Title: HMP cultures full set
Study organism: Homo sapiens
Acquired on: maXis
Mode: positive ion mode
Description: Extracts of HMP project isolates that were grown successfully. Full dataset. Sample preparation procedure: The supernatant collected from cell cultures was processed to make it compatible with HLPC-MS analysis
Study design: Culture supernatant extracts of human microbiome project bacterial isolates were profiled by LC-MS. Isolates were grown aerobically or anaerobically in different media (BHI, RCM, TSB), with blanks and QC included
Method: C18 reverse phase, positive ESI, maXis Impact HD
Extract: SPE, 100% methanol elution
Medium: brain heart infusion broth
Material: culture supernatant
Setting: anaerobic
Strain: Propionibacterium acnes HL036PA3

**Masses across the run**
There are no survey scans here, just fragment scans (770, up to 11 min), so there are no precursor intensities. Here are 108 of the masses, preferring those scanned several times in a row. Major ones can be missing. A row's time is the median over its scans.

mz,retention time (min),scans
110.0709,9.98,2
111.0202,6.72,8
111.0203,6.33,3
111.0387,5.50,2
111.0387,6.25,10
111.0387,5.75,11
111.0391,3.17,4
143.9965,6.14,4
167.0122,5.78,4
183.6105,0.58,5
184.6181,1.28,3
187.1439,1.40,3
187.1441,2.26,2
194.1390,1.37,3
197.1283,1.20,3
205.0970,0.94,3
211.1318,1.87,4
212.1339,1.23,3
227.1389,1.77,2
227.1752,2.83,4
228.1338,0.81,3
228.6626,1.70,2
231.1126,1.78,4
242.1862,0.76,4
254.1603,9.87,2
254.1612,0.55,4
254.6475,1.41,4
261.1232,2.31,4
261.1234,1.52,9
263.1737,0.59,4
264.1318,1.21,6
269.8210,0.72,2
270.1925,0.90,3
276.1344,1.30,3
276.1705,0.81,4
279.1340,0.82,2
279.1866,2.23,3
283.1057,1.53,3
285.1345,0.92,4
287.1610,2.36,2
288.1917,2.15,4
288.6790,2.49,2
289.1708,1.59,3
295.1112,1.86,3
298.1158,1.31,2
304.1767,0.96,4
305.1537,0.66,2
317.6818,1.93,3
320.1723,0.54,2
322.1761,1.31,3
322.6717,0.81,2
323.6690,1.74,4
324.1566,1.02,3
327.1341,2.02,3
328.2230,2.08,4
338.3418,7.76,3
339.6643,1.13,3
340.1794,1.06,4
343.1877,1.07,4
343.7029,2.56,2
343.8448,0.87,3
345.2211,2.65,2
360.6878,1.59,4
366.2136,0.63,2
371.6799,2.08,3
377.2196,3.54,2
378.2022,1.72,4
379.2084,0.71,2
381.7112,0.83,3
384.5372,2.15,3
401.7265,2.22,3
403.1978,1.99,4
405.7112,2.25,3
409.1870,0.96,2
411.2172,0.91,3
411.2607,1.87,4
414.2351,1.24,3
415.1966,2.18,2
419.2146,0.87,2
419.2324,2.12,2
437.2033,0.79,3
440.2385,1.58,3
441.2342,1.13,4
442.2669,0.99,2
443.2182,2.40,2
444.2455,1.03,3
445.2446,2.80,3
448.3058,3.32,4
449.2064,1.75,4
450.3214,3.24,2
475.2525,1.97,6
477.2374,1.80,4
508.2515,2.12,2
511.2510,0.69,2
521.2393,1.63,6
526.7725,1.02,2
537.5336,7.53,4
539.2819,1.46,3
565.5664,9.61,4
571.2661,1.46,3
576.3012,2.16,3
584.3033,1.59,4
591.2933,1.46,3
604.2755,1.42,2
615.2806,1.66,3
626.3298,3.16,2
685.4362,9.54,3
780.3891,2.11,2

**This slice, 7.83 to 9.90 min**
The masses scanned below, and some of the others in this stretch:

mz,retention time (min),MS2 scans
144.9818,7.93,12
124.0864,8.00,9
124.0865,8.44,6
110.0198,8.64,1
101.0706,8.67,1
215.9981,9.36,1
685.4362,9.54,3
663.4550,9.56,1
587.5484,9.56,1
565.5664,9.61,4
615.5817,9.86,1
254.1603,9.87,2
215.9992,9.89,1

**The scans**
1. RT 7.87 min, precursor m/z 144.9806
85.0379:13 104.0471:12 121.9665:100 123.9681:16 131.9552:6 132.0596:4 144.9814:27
Likely inorganic or metal-containing ion. This scan alone may not settle the call. Estimated probability 0.70.

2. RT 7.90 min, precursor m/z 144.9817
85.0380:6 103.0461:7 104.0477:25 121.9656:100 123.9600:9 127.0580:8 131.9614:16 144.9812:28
Ion formula probably C5H2N2NaS+. This scan alone may not settle the call. Much of the strong signal is not assigned to this ion.

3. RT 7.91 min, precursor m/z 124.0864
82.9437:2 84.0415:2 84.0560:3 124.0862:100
Ion C6H10N3+, likely [M+H]+ of C6H9N3; structure open.

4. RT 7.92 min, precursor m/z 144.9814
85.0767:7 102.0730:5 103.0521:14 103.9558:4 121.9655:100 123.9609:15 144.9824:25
Likely inorganic or metal-containing ion. Estimated probability 0.80.

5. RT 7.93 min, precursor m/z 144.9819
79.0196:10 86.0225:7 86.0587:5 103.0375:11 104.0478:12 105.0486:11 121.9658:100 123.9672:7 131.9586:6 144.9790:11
Ion formula probably C5H2N2NaS+. This scan alone may not settle the call. Much of the strong signal is not assigned to this ion.

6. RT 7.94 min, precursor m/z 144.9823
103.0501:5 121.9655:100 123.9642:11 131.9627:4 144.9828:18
Likely inorganic or metal-containing ion. Estimated probability 0.80.

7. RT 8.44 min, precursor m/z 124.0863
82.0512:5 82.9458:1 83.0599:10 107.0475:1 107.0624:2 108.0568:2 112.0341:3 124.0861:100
The ion is C6H10N3+. Estimated probability 0.97.
Assigned peaks:
  124.0861: C6H10N3+ (precursor)
  83.0599: C4H7N2+ (loss of C2H3N)

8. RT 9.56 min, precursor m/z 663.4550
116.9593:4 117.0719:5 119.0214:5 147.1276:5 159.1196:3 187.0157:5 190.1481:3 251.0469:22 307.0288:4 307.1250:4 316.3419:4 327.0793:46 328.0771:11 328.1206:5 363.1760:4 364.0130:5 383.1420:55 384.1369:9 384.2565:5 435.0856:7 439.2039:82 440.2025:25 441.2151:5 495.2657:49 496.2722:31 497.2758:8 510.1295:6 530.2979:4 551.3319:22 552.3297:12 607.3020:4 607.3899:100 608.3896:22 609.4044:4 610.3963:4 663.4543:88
Formula C42H63O4P, ion [M+H]+. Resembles Tris(2,4-di-tert-butylphenyl)phosphate (c1(C(C)(C)C)cc(C(C)(C)C)ccc1OP(=O)(Oc1ccc(C(C)(C)C)cc1C(C)(C)C)Oc1ccc(C(C)(C)C)cc1C(C)(C)C) but not peak for peak; possibly an isomer.
Assigned peaks:
  663.4543: C42H64O4P+ (precursor)
  607.3899: C38H56O4P+ (loss of C4H8)
  496.2722: C30H41O4P+•
  495.2657: C30H40O4P+
  441.2151: C26H34O4P+
  439.2039: C26H32O4P+
  383.1420: C22H24O4P+

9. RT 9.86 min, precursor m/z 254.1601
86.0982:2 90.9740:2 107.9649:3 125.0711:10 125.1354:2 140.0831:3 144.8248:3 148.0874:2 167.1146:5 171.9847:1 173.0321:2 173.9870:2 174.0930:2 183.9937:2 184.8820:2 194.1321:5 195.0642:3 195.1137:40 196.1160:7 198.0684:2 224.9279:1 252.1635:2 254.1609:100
Ion formula probably C10H24NO6+. The call may need more than this one scan.

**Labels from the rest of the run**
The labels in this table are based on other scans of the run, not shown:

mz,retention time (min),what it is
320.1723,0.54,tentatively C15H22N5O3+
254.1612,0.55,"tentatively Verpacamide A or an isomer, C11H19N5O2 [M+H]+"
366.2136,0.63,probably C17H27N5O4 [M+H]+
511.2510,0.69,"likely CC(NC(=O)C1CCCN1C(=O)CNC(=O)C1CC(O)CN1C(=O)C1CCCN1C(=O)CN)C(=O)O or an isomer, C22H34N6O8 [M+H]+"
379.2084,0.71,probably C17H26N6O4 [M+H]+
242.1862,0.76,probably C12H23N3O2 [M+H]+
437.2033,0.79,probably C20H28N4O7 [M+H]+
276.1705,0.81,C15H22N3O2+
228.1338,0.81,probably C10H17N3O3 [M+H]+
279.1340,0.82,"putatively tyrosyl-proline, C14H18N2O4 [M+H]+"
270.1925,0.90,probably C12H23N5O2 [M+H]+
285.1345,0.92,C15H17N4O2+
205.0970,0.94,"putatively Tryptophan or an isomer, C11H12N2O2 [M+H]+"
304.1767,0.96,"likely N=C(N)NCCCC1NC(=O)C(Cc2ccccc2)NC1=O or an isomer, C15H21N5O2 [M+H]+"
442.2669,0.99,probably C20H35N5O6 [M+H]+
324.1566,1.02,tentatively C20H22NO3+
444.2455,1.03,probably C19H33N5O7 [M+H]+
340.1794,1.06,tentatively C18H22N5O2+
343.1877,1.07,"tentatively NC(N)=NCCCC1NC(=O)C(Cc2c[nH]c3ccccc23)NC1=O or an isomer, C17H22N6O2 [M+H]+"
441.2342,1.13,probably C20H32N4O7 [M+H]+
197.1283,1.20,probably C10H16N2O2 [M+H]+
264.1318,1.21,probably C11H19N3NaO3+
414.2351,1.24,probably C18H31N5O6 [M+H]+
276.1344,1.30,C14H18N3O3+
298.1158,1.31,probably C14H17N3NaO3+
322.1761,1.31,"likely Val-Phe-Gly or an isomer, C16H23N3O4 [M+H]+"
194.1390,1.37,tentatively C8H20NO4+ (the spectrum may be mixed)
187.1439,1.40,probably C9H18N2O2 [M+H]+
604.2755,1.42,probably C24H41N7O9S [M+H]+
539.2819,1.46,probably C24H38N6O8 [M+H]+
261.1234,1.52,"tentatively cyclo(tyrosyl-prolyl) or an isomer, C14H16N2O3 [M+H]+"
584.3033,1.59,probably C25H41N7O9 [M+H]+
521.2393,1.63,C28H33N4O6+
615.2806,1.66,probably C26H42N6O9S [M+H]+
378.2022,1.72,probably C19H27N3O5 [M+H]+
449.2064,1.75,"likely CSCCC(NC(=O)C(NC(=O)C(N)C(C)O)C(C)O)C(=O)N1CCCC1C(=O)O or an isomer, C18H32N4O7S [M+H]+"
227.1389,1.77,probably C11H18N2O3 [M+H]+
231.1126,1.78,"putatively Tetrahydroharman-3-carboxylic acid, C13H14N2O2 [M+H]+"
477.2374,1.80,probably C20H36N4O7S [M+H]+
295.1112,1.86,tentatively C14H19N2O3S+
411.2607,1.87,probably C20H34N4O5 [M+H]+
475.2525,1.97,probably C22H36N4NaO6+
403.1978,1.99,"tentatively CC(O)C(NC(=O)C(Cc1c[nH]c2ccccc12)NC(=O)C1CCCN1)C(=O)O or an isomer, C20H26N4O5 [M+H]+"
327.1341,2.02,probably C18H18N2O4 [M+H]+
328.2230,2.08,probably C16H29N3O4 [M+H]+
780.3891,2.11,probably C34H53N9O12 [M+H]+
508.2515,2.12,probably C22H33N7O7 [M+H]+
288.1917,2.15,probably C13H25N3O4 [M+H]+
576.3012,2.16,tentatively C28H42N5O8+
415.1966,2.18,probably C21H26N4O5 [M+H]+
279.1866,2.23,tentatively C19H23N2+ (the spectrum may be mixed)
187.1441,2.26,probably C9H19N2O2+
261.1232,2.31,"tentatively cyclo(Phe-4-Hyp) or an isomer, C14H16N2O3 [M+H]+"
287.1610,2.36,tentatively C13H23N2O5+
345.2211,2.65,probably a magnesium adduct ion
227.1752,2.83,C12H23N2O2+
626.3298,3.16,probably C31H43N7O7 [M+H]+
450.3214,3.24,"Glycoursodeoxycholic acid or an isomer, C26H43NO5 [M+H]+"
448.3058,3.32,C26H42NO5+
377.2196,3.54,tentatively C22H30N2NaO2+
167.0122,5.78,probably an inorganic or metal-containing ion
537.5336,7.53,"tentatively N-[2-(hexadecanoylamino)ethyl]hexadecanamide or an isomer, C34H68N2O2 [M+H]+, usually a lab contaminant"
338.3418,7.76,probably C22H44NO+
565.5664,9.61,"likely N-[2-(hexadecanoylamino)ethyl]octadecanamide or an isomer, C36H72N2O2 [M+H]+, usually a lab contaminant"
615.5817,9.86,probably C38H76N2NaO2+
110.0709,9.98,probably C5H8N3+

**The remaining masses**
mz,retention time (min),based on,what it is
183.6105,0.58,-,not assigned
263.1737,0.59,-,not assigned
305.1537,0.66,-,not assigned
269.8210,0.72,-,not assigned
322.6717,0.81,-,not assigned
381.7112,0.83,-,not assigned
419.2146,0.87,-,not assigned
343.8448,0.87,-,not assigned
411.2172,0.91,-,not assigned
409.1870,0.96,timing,probably [2M+H]+ of the molecule that gives 205.0970 (putatively Tryptophan or an isomer)
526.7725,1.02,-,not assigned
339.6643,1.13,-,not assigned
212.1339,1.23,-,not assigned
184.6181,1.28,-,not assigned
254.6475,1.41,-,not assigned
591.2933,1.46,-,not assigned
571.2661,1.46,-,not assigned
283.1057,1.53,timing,probably [M+Na]+ of the molecule that gives 261.1234 (tentatively cyclo(tyrosyl-prolyl) or an isomer)
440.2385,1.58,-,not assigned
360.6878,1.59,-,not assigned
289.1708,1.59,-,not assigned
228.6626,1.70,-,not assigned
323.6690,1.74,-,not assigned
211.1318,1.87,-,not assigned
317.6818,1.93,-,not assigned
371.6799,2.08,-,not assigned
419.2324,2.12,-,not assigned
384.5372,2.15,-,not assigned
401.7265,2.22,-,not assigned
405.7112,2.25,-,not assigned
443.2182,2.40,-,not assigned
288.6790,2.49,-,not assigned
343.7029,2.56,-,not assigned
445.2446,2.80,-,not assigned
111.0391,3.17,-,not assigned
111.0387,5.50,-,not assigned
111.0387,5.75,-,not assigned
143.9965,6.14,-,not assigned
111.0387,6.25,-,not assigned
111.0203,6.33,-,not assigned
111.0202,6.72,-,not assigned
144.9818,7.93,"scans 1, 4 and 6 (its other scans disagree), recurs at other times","probably an inorganic or metal-containing ion (perhaps background, or a peak's tail)"
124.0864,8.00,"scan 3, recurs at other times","probably C6H9N3 [M+H]+ (perhaps background, or a peak's tail)"
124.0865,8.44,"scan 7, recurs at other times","C6H10N3+ (perhaps background, or a peak's tail)"
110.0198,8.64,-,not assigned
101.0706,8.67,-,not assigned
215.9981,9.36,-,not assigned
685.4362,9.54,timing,"probably [M+Na]+ of the molecule that gives 663.4550 (tentatively Tris(2,4-di-tert-butylphenyl)phosphate or an isomer), usually a lab contaminant"
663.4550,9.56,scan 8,"tentatively Tris(2,4-di-tert-butylphenyl)phosphate or an isomer, C42H63O4P [M+H]+, usually a lab contaminant"
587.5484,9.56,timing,"probably [M+Na]+ of the molecule that gives 565.5664 (likely N-[2-(hexadecanoylamino)ethyl]octadecanamide or an isomer), usually a lab contaminant"
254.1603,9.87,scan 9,tentatively C10H24NO6+
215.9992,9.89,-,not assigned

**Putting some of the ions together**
- At 0.94 min, 2 masses probably come from one molecule, putatively Tryptophan or an isomer (C11H12N2O2): 205.0970 [M+H]+ and 409.1870 [2M+H]+.
- At 1.52 min, 2 masses probably come from one molecule, tentatively cyclo(tyrosyl-prolyl) or an isomer (C14H16N2O3): 261.1234 [M+H]+ and 283.1057 [M+Na]+.
- At 9.56 min, 2 masses probably come from one molecule, tentatively Tris(2,4-di-tert-butylphenyl)phosphate or an isomer (C42H63O4P), usually a lab contaminant: 663.4550 [M+H]+ and 685.4362 [M+Na]+.
- At 9.61 min, 2 masses probably come from one molecule, likely N-[2-(hexadecanoylamino)ethyl]octadecanamide or an isomer (C36H72N2O2), usually a lab contaminant: 565.5664 [M+H]+ and 587.5484 [M+Na]+.